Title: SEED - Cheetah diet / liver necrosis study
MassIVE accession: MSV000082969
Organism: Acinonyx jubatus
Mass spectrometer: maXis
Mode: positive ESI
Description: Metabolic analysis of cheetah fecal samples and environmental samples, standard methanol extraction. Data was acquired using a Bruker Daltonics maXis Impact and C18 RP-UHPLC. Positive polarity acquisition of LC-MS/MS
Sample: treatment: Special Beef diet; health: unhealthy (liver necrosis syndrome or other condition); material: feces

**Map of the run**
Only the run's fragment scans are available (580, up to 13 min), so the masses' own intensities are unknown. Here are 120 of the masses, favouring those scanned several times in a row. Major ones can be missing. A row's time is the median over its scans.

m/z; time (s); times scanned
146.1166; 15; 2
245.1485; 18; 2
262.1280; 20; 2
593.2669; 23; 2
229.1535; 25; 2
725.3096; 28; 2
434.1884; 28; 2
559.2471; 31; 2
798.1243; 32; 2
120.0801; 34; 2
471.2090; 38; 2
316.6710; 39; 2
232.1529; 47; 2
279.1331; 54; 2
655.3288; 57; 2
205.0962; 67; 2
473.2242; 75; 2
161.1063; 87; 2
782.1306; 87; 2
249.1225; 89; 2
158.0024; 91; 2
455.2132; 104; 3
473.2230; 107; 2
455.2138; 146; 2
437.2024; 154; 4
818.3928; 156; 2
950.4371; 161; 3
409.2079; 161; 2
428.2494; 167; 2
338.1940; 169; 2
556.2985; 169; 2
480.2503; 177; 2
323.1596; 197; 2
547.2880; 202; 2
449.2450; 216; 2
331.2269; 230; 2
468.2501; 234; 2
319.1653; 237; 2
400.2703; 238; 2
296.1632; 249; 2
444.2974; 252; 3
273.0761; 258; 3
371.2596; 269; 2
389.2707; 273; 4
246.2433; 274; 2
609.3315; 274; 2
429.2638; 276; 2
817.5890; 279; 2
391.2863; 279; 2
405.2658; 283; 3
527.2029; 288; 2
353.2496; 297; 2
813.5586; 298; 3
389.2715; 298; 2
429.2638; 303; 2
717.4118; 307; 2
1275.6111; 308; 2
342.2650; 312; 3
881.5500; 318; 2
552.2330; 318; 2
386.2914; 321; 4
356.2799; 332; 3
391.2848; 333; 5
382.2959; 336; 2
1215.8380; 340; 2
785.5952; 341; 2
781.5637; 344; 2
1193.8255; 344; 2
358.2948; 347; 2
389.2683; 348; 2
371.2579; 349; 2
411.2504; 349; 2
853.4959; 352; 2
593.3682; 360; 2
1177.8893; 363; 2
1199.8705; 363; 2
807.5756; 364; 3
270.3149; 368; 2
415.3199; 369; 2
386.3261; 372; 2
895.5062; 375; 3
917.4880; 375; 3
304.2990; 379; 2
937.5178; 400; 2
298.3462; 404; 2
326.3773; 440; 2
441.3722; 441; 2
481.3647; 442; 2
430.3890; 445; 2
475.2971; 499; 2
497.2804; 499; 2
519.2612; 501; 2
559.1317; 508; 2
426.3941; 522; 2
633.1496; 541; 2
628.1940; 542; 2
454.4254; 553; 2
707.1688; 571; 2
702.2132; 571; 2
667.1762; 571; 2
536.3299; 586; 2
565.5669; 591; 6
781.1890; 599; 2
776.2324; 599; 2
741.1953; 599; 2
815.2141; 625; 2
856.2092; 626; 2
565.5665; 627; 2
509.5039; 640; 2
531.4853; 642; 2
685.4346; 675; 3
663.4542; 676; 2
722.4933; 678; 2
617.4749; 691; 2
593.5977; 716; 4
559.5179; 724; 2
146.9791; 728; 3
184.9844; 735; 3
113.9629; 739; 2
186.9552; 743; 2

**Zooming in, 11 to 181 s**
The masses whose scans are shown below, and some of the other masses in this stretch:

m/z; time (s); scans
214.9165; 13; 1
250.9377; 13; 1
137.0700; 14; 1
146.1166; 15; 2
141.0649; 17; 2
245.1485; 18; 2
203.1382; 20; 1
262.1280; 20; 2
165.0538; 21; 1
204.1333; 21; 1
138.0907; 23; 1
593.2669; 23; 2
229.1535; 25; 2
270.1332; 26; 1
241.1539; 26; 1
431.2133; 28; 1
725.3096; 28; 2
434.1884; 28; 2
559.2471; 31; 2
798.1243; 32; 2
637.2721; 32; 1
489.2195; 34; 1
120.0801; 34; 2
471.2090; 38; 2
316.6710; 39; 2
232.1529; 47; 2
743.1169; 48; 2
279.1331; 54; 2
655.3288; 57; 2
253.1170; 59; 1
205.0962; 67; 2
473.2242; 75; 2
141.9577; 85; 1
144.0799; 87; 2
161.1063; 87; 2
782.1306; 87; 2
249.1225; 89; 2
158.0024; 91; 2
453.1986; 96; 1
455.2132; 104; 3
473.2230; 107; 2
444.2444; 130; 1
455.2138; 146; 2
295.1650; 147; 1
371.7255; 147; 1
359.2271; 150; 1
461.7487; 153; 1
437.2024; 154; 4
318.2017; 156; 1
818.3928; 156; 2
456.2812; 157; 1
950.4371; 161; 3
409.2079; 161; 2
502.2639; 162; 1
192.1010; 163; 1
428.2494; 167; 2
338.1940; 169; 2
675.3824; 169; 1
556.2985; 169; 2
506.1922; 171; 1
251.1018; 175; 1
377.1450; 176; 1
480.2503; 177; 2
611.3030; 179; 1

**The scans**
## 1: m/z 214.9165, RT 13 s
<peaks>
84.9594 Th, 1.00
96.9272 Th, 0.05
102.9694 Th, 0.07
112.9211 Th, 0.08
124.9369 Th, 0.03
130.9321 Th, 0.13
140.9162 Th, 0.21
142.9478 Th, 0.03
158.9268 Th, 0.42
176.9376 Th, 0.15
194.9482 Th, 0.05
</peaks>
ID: Likely inorganic or metal-containing ion. (p = 0.80)

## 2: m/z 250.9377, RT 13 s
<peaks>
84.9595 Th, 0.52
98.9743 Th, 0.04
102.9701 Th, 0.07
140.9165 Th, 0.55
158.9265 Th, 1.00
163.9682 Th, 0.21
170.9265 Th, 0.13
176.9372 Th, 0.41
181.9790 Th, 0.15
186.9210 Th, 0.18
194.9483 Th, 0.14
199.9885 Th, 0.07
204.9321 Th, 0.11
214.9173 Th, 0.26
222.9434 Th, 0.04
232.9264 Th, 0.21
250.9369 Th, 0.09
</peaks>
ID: Likely inorganic or metal-containing ion. (p = 0.80)

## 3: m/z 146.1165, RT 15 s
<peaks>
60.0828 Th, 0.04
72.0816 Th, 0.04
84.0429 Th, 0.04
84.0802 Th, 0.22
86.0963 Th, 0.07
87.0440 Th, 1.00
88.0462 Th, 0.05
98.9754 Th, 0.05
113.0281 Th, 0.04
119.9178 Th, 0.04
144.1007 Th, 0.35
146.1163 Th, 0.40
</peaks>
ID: [M]+ of C7H16NO2; best candidate, uncertain: Acetylcholine, CC(=O)OCC[N+](C)(C)C. (p = 0.56).
Assigned peaks:
  146.1163 = precursor
  87.0440 = C4H7O2+ (C3H9N lost)
  86.0963 = C5H12N+ (C2H4O2 lost)
  84.0802 = C5H10N+ (C2H6O2 lost)
  72.0816 = C4H10N+ (C3H6O2 lost)
Chance of each structure for C7H16NO2 [M]+:
  Acetylcholine, CC(=O)OCC[N+](C)(C)C (56%)
  Deoxycarnitine, C[N+](C)(C)CCCC(=O)O (9%)
  not listed (35%)

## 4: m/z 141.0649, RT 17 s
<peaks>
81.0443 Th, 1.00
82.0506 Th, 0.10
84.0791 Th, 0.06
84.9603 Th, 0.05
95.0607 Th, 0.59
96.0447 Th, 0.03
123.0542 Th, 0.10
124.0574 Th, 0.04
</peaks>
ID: Likely imidazole propionate, O=C(O)CCc1c[nH]cn1 (C6H8N2O2, [M+H]+). (p = 0.70).
Assigned peaks:
  123.0542 = C6H7N2O+ (H2O lost)
  95.0607 = C5H7N2+ (CH2O2 lost)
  81.0443 = C4H5N2+ (*Cc1c[nH]cn1)
Chance of each structure for C6H8N2O2 [M+H]+:
  imidazole propionate, O=C(O)CCc1c[nH]cn1 (70%)
  not listed (30%)

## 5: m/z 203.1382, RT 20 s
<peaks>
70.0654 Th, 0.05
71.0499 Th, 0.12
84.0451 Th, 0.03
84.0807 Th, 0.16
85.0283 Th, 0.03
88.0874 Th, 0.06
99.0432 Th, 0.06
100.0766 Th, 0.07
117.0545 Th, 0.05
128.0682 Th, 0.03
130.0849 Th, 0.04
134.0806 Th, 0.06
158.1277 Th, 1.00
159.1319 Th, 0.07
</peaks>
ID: Tentative composition C9H19N2O3+. A better scan would help confirm this. Some main peaks are unassigned, so the spectrum may be mixed.

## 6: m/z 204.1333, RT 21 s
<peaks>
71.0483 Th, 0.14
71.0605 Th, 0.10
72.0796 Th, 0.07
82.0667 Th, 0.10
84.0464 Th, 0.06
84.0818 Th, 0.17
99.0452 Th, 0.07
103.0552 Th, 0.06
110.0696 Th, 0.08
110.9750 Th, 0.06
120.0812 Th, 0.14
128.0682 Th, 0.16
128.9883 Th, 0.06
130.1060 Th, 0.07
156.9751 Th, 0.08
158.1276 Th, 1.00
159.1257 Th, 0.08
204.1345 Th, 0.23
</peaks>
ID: Ranked ion formulas (unconfirmed): C8H18N3O3+, score 0.68. Top candidate: [M+H]+ of C8H17N3O3. If C8H18N3O3+: assigned product ions: 158.1276 C7H16N3O+, 110.0696 C5H8N3+, 99.0452 C5H7O2+, 84.0818 C5H10N+, 82.0667 C5H8N+, 72.0796 C4H10N+, 71.0605 C3H7N2+, 71.0483 C4H7O+. Losses from the precursor: CH2O2 to 158.1276.

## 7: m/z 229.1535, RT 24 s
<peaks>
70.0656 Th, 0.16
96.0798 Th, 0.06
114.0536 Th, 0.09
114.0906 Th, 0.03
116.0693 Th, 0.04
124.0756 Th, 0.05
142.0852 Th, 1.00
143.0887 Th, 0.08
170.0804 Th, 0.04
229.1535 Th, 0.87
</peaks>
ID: [M]+ of C11H21N2O3; best candidate, uncertain: Tmap, CC(C(=O)N1CCCC1C(=O)[O-])[N+](C)(C)C. (p = 0.68).
Assigned peaks:
  229.1535 = precursor
  142.0852 = C7H12NO2+ (C4H9NO lost)
  124.0756 = C7H10NO+
  114.0536 = C5H8NO2+
  96.0798 = C6H10N+
  70.0656 = C4H8N+
Chance of each structure:
  Tmap, CC(C(=O)N1CCCC1C(=O)[O-])[N+](C)(C)C as [M]+ (68%)
  C[N+](C)(C)CCC(=O)N1CCCC1C(=O)O as [M]+ (in silico) (3%)
  not listed (29%)

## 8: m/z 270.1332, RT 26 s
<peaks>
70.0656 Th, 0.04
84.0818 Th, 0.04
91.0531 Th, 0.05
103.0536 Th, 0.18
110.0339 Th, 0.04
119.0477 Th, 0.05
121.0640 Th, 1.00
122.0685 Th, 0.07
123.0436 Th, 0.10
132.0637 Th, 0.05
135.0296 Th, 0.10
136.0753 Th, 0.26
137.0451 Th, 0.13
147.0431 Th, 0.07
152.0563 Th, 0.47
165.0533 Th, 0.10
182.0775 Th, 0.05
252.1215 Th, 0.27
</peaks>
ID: Likely formula C13H19NO5 ([M+H]+, ion C13H20NO5+). (p = 0.87). Class: Phenols. A better scan would help confirm this.
Assigned peaks:
  252.1215 = C13H18NO4+ (H2O lost)
  165.0533 = C9H9O3+
  152.0563 = C4H10NO5+
  147.0431 = C9H7O2+
  137.0451 = C4H9O5+
  136.0753 = C8H10NO+
  135.0296 = C4H7O5+
  132.0637 = C5H10NO3+
  123.0436 = C7H7O2+
  121.0640 = C8H9O+
  119.0477 = C8H7O+
  103.0536 = C8H7+
  91.0531 = C7H7+
  84.0818 = C5H10N+
  70.0656 = C4H8N+

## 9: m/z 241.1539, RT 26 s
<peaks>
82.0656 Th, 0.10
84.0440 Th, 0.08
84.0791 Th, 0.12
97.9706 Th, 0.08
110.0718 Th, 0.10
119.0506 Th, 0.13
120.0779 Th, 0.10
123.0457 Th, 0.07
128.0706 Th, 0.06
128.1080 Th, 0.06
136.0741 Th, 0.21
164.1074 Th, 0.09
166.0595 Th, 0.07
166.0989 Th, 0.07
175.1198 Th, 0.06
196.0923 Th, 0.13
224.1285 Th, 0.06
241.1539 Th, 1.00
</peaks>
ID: Likely formula C12H20N2O3 ([M+H]+, ion C12H21N2O3+). A better scan would help confirm this. (p = 0.70).
Assigned peaks:
  241.1539 = precursor
  224.1285 = C12H18NO3+ (NH3 lost)
  164.1074 = C10H14NO+ (C2H7NO2 lost)
  136.0741 = C8H10NO+
  128.1080 = C7H14NO+
  128.0706 = C6H10NO2+
  119.0506 = C8H7O+
  84.0791 = C5H10N+
  84.0440 = C4H6NO+
  82.0656 = C5H8N+

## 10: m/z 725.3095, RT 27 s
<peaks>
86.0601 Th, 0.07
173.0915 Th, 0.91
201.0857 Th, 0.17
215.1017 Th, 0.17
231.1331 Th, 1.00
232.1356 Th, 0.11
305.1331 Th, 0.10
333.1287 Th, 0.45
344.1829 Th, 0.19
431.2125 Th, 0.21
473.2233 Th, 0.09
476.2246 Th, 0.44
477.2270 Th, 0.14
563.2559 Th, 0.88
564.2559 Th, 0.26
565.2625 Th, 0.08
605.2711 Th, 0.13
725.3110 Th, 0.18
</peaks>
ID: Tentative composition C29H49N4O17+. (p = 0.71).
Assigned peaks:
  725.3110 = precursor
  563.2559 = C23H39N4O12+
  476.2246 = C20H34N3O10+
  231.1331 = C10H19N2O4+
  215.1017 = C9H15N2O4+
  201.0857 = C8H13N2O4+
  173.0915 = C7H13N2O3+
  86.0601 = C4H8NO+

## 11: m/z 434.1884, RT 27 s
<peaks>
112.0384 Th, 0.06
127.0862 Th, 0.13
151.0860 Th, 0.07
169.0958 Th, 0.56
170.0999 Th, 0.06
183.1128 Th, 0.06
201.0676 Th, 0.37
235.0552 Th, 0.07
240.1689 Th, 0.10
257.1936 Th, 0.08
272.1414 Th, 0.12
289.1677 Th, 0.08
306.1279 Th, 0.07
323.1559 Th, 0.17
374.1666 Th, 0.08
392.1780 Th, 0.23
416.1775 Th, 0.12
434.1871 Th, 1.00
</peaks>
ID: Likely formula C17H31N5O4S2 ([M+H]+, ion C17H32N5O4S2+). (p = 0.84). Class: Carboxylic acids and derivatives.
Assigned peaks:
  434.1871 = precursor
  416.1775 = C17H30N5O3S2+ (H2O lost)
  392.1780 = C15H30N5O3S2+ (C2H2O lost)
  374.1666 = C15H28N5O2S2+ (C2H4O2 lost)
  240.1689 = C12H22N3O2+
  183.1128 = C9H15N2O2+
  169.0958 = C8H13N2O2+
  151.0860 = C8H11N2O+
  127.0862 = C6H11N2O+
  112.0384 = C5H6NO2+

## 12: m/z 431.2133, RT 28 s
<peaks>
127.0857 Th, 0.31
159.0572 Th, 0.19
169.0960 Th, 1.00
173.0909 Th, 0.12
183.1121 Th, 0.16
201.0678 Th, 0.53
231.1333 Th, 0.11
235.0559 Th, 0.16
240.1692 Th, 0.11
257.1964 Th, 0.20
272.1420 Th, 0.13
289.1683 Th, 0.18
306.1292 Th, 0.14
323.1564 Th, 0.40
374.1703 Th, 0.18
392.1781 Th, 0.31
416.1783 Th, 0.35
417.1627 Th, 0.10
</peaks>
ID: Likely formula C18H30N4O8 ([M+H]+, ion C18H31N4O8+). A better scan would help confirm this. (p = 0.80).
Assigned peaks:
  289.1683 = C15H21N4O2+
  272.1420 = C8H22N3O7+
  257.1964 = C12H25N4O2+
  240.1692 = C12H22N3O2+
  235.0559 = C7H11N2O7+
  231.1333 = C10H19N2O4+
  201.0678 = C16H9+
  183.1121 = C9H15N2O2+
  173.0909 = C7H13N2O3+
  169.0960 = C8H13N2O2+
  127.0857 = C6H11N2O+
Chance of each structure for C18H30N4O8 [M+H]+:
  CC(C)C(NC(=O)C1CC(O)CN1C(=O)C1CC(O)CN1C(=O)C(N)CO)C(=O)O (in silico) (13%)
  not listed (87%)

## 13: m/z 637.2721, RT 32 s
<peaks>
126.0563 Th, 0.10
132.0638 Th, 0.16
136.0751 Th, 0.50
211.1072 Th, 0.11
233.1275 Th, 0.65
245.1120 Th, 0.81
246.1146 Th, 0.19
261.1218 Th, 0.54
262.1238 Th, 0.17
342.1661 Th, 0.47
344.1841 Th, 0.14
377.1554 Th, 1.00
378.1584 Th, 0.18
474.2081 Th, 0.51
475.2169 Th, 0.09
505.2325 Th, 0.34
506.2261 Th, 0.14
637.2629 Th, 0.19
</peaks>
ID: Likely formula C29H40N4O12 ([M+H]+, ion C29H41N4O12+). (p = 0.74).
Assigned peaks:
  637.2629 = precursor
  505.2325 = C24H33N4O8+
  475.2169 = C23H31N4O7+
  261.1218 = C14H17N2O3+
  245.1120 = C10H17N2O5+
  233.1275 = C13H17N2O2+
  211.1072 = C10H15N2O3+
  136.0751 = C8H10NO+
  126.0563 = C6H8NO2+

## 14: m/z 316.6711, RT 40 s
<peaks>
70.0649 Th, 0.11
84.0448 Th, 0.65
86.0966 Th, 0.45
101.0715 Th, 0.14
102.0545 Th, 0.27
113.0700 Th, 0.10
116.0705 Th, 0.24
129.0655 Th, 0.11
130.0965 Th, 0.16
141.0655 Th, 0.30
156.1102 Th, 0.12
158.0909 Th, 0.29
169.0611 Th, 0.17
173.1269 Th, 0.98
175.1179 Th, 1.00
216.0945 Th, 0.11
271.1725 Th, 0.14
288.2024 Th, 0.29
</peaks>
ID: Low-mass fragments fit 116.0705 C5H10NO2+, 102.0545 C4H8NO2+, 101.0715 C4H9N2O+, 86.0966 C5H12N+, 84.0448 C4H6NO+, 70.0649 C4H8N+.

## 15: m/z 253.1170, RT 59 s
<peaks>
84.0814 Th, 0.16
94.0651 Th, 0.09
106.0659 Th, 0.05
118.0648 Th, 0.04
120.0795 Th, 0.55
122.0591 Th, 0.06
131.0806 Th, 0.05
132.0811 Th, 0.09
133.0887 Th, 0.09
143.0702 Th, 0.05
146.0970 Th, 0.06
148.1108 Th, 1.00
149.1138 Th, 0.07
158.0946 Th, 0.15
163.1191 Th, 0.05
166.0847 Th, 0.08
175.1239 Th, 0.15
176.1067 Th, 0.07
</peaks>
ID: Tentative composition C12H17N2O4+. (p = 0.59).
Assigned peaks:
  176.1067 = C11H14NO+ (CH3NO3 lost)
  175.1239 = C11H15N2+ (CH2O4 lost)
  166.0847 = C9H12NO2+ (C3H5NO2 lost)
  158.0946 = C11H12N+ (CH5NO4 lost)
  148.1108 = C10H14N+
  146.0970 = C10H12N+
  143.0702 = C7H11O3+
  132.0811 = C9H10N+
  131.0806 = C5H11N2O2+
  122.0591 = C7H8NO+
  120.0795 = C8H10N+
  118.0648 = C8H8N+
  106.0659 = C7H8N+
  94.0651 = C6H8N+
  84.0814 = C5H10N+

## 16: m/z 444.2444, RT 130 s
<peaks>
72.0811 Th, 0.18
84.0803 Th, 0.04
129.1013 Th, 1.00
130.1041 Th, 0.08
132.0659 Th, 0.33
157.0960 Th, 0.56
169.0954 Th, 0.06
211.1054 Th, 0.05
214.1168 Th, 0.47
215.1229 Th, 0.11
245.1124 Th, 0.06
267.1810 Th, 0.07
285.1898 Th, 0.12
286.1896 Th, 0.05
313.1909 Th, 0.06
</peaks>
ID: Likely formula C19H33N5O7 ([M+H]+, ion C19H34N5O7+). (p = 0.98). Class: Carboxylic acids and derivatives.
Assigned peaks:
  285.1898 = C13H25N4O3+
  245.1124 = C10H17N2O5+
  214.1168 = C9H16N3O3+
  157.0960 = C7H13N2O2+
  132.0659 = C5H10NO3+
  129.1013 = C6H13N2O+
  84.0803 = C5H10N+
  72.0811 = C4H10N+
Chance of each structure for C19H33N5O7 [M+H]+:
  CC(C)C(NC(=O)CN)C(=O)NCC(=O)NC(C(=O)N1CC(O)CC1C(=O)O)C(C)C (in silico) (18%)
  not listed (82%)

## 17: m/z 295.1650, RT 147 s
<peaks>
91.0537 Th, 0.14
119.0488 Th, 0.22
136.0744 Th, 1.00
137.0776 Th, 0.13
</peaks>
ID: [M+H]+, C15H22N2O4, CC(C)CC(NC(=O)C(N)Cc1ccc(O)cc1)C(=O)O, H-Tyr-Leu-OH [level 2] Ambiguous: H-Tyr-Ile-OH (CCC(C)C(NC(=O)C(N)Cc1ccc(O)cc1)C(=O)O) fits too. Belongs to Organic acids and derivatives / Carboxylic acids and derivatives.
Assigned peaks:
  136.0744 = C8H10NO+
  119.0488 = C8H7O+
  91.0537 = C7H7+

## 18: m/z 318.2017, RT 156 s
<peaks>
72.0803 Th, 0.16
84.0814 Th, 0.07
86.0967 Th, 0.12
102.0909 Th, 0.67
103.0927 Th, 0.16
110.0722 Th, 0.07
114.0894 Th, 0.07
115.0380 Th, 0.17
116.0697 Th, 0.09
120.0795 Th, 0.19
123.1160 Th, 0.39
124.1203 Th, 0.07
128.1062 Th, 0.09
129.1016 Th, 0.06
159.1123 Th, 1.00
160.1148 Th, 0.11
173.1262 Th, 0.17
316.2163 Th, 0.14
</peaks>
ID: Likely formula C14H27N3O5 ([M+H]+, ion C14H28N3O5+). (p = 0.92). Class: Carboxylic acids and derivatives.
Assigned peaks:
  173.1262 = C8H17N2O2+
  159.1123 = C7H15N2O2+
  129.1016 = C6H13N2O+
  128.1062 = C7H14NO+
  123.1160 = C9H15+
  120.0795 = C8H10N+
  116.0697 = C5H10NO2+
  115.0380 = C5H7O3+
  114.0894 = C6H12NO+
  102.0909 = C5H12NO+
  86.0967 = C5H12N+
  84.0814 = C5H10N+
  72.0803 = C4H10N+
Chance of each structure for C14H27N3O5 [M+H]+:
  Ser-Val-Leu, CC(C)CC(NC(=O)C(NC(=O)C(N)CO)C(C)C)C(=O)O (13%)
  Ser-Val-Ile, CCC(C)C(NC(=O)C(NC(=O)C(N)CO)C(C)C)C(=O)O (7%)
  not listed (80%)

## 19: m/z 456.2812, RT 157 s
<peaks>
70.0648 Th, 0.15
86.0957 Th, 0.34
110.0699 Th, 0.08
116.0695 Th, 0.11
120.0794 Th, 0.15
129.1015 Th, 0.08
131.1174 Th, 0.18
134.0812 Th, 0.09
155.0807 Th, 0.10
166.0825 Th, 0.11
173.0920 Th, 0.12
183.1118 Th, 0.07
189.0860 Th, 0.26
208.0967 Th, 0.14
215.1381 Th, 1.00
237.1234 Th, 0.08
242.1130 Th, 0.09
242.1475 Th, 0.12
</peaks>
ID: Likely formula C21H37N5O6 ([M+H]+, ion C21H38N5O6+). (p = 0.90). Class: Polypeptides.
Assigned peaks:
  242.1130 = C10H16N3O4+
  237.1234 = C12H17N2O3+
  215.1381 = C10H19N2O3+
  208.0967 = C11H14NO3+
  189.0860 = C7H13N2O4+
  183.1118 = C9H15N2O2+
  173.0920 = C7H13N2O3+
  166.0825 = C4H12N3O4+
  155.0807 = C7H11N2O2+
  134.0812 = C5H12NO3+
  131.1174 = C6H15N2O+
  129.1015 = C6H13N2O+
  120.0794 = C8H10N+
  116.0695 = C5H10NO2+
  110.0699 = C5H8N3+
  86.0957 = C5H12N+
  70.0648 = C4H8N+
Chance of each structure for C21H37N5O6 [M+H]+:
  CC(C)CC(N)C(=O)NC(CCC(N)=O)C(=O)N1CCCC1C(=O)NC(C(=O)O)C(C)C (in silico) (5%)
  CCC(C)C(N)C(=O)NC(CCC(N)=O)C(=O)N1CCCC1C(=O)NC(C(=O)O)C(C)C (in silico) (5%)
  not listed (90%)

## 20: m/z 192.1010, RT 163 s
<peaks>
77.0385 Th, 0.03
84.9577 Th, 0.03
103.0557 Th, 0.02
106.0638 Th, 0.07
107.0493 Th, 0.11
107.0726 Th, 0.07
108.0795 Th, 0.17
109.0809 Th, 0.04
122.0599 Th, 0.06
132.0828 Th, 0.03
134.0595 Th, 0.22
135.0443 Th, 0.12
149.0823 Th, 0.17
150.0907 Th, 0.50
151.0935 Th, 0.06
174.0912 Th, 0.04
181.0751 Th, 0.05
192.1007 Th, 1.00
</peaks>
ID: Composition C11H14NO2+; not identified further. (p = 1.00). Class: Pyridines and derivatives.
Assigned peaks:
  192.1007 = precursor
  174.0912 = C11H12NO+ (H2O lost)
  150.0907 = C9H12NO+ (C2H2O lost)
  135.0443 = C8H7O2+ (C3H7N lost)
  134.0595 = C8H8NO+ (C3H6O lost)
  122.0599 = C7H8NO+ (C4H6O lost)
  108.0795 = C7H10N+ (C4H4O2 lost)
  107.0493 = C7H7O+ (C4H7NO lost)
  106.0638 = C7H8N+ (C4H6O2 lost)
  103.0557 = C8H7+ (C3H7NO2 lost)
  77.0385 = C6H5+

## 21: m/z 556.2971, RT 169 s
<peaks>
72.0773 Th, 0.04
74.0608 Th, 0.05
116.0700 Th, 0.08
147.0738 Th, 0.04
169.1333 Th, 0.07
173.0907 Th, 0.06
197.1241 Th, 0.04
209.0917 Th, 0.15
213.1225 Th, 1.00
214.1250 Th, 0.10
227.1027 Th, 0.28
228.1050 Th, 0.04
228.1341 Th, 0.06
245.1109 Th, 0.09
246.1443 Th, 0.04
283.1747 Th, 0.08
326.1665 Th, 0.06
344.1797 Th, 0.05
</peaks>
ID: Likely formula C25H41N5O9 ([M+H]+, ion C25H42N5O9+). (p = 0.95).
Assigned peaks:
  246.1443 = C10H20N3O4+
  228.1341 = C10H18N3O3+
  227.1027 = C10H15N2O4+
  213.1225 = C10H17N2O3+
  209.0917 = C10H13N2O3+
  197.1241 = C5H17N4O4+
  173.0907 = C7H13N2O3+
  169.1333 = C9H17N2O+
  116.0700 = C5H10NO2+
  74.0608 = C3H8NO+
Chance of each structure for C25H41N5O9 [M+H]+:
  CC(=O)NC(C(=O)NC(C(=O)NC(C(=O)N1CCCC1C(=O)N1CCCC1C(=O)O)C(C)C)C(C)O)C(C)O (in silico) (21%)
  not listed (79%)

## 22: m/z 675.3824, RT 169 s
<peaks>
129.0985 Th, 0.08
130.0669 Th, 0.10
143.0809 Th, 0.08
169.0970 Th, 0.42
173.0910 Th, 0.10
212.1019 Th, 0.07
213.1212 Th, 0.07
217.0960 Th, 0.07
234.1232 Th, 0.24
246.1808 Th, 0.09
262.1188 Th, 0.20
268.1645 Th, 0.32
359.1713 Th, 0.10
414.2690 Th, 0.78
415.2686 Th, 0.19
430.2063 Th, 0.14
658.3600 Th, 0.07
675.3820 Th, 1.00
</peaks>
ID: Likely formula C32H50N8O8 ([M+H]+, ion C32H51N8O8+). (p = 0.93). Class: Carboxylic acids and derivatives.
Assigned peaks:
  675.3820 = precursor
  658.3600 = C32H48N7O8+ (NH3 lost)
  268.1645 = C13H22N3O3+
  246.1808 = C11H24N3O3+
  234.1232 = C12H16N3O2+
  212.1019 = C9H14N3O3+
  173.0910 = C7H13N2O3+
  169.0970 = C8H13N2O2+
  143.0809 = C6H11N2O2+
Chance of each structure for C32H50N8O8 [M+H]+:
  CC(NC(=O)C1CCCN1C(=O)C(Cc1ccccc1)NC(=O)C(N)CC(N)=O)C(=O)NC(C(=O)NC(CCCCN)C(=O)O)C(C)C (in silico) (22%)
  not listed (78%)

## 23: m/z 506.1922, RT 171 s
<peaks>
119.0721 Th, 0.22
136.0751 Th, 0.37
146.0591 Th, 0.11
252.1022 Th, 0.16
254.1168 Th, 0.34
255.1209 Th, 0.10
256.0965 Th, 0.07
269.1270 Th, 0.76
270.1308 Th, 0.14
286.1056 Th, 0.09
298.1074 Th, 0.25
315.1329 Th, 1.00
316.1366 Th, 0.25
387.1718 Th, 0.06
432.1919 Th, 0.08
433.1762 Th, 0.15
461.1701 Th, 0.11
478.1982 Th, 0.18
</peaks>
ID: Likely formula C27H27N3O7 ([M+H]+, ion C27H28N3O7+). (p = 0.99). Class: Carboxylic acids and derivatives.
Assigned peaks:
  478.1982 = C26H28N3O6+ (CO lost)
  461.1701 = C26H25N2O6+ (CH3NO lost)
  433.1762 = C25H25N2O5+ (C2H3NO2 lost)
  432.1919 = C25H26N3O4+ (C2H2O3 lost)
  387.1718 = C24H23N2O3+
  315.1329 = C17H19N2O4+
  298.1074 = C17H16NO4+
  269.1270 = C16H17N2O2+
  256.0965 = C15H14NO3+
  254.1168 = C16H16NO2+
  252.1022 = C16H14NO2+
  146.0591 = C9H8NO+
  136.0751 = C8H10NO+
Chance of each structure for C27H27N3O7 [M+H]+:
  NC1Cc2ccc(O)c(c2)Oc2ccc(cc2)CC(C(=O)O)NC(=O)C(Cc2ccc(O)cc2)NC1=O (in silico) (14%)
  NC1Cc2ccc(cc2)Oc2cc(ccc2O)CC(C(=O)O)N=C(O)C(Cc2ccc(O)cc2)N=C1O (in silico) (3%)
  not listed (83%)

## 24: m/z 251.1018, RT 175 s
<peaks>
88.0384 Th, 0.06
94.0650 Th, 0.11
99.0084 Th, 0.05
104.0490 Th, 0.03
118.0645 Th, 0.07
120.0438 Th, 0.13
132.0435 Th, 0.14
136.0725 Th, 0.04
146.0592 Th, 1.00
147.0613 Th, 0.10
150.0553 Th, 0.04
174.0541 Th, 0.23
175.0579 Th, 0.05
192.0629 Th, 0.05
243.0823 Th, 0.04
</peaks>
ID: Level 3: C12H14N2O4 | [M+H]+ | CC(=O)NC(CC(=O)c1ccccc1N)C(=O)O or isomer.
Assigned peaks:
  192.0629 = C10H10NO3+ (C2H5NO lost)
  174.0541 = C10H8NO2+ (C2H7NO2 lost)
  150.0553 = C8H8NO2+
  146.0592 = C9H8NO+
  132.0435 = C8H6NO+
  120.0438 = C7H6NO+
  104.0490 = C7H6N+
  99.0084 = C4H3O3+
  94.0650 = C6H8N+
  88.0384 = C3H6NO2+

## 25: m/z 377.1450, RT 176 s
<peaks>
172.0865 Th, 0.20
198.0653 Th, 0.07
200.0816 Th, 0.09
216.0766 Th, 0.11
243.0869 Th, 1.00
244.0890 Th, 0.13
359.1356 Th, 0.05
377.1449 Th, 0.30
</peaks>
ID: Level 2: Riboflavin | C17H20N4O6 | [M+H]+ | Cc1cc2nc3c(=O)[nH]c(=O)nc-3n(CC(O)C(O)C(O)CO)c2cc1C.
Assigned peaks:
  377.1449 = precursor
  359.1356 = C17H19N4O5+ (H2O lost)
  200.0816 = C11H10N3O+
  198.0653 = C11H8N3O+
  172.0865 = C10H10N3+

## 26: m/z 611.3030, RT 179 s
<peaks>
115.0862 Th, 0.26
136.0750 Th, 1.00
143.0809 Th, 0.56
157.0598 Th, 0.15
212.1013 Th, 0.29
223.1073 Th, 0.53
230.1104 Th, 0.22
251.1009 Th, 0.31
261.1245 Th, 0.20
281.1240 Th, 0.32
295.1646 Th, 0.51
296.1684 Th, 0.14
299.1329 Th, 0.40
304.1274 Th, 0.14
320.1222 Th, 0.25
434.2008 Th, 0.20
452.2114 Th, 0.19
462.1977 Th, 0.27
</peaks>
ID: Composition C27H43N6O10+; not identified further. (p = 0.95). Class: Polypeptides.
Assigned peaks:
  223.1073 = C11H15N2O3+
  212.1013 = C9H14N3O3+
  157.0598 = C6H9N2O3+
  143.0809 = C6H11N2O2+
  136.0750 = C8H10NO+
  115.0862 = C5H11N2O+

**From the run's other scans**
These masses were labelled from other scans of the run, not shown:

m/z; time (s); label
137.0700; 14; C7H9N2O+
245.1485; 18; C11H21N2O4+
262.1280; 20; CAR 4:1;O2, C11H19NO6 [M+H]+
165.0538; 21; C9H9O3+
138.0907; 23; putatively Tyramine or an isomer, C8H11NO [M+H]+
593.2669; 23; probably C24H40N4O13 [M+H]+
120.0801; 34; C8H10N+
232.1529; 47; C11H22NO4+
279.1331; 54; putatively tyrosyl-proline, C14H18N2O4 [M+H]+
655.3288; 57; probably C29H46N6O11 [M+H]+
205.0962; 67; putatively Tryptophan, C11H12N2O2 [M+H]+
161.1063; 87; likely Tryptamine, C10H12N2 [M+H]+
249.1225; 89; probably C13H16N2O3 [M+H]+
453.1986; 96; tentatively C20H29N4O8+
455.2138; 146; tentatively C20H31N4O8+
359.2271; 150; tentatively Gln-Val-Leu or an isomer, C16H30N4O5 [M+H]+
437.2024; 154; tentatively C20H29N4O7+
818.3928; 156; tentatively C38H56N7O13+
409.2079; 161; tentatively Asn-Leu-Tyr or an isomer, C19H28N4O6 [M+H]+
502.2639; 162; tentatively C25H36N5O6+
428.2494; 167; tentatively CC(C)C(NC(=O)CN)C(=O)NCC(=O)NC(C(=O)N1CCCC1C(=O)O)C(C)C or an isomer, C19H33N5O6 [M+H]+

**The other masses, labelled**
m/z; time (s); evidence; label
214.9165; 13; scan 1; probably an inorganic or metal-containing ion
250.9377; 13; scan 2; probably an inorganic or metal-containing ion
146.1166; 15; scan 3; tentatively Acetylcholine, C7H16NO2 [M]+
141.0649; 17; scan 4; likely imidazole propionate, C6H8N2O2 [M+H]+
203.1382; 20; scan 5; tentatively C9H19N2O3+ (the spectrum may be mixed)
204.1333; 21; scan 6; not assigned
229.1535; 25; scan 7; tentatively Tmap, C11H21N2O3 [M]+
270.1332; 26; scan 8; probably C13H19NO5 [M+H]+
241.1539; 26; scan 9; probably C12H20N2O3 [M+H]+
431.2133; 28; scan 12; probably C18H30N4O8 [M+H]+
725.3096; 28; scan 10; tentatively C29H49N4O17+
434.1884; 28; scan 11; probably C17H31N5O4S2 [M+H]+
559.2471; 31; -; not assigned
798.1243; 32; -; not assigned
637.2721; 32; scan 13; probably C29H40N4O12 [M+H]+
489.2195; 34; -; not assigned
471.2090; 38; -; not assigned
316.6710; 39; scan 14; not assigned
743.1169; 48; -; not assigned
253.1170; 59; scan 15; tentatively C12H17N2O4+
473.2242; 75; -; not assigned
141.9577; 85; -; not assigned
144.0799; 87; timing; probably [M+H-NH3]+ of the molecule that gives 161.1063 (likely Tryptamine)
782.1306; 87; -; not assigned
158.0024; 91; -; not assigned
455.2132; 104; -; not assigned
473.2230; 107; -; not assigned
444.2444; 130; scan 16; probably C19H33N5O7 [M+H]+
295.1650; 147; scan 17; putatively H-Tyr-Leu-OH or an isomer, C15H22N2O4 [M+H]+
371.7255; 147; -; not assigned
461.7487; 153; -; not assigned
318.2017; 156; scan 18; probably C14H27N3O5 [M+H]+
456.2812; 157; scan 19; probably C21H37N5O6 [M+H]+
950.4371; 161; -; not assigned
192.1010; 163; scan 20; C11H14NO2+
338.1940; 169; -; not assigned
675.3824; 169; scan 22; probably C32H50N8O8 [M+H]+
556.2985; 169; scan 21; probably C25H41N5O9 [M+H]+
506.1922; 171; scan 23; probably C27H27N3O7 [M+H]+
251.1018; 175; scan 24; tentatively CC(=O)NC(CC(=O)c1ccccc1N)C(=O)O or an isomer, C12H14N2O4 [M+H]+
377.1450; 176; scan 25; putatively Riboflavin, C17H20N4O6 [M+H]+
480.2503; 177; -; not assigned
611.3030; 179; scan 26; C27H43N6O10+

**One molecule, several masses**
- At 87 s, 2 masses probably come from one molecule, likely Tryptamine (C10H12N2): 161.1063 [M+H]+ and 144.0799 [M+H-NH3]+.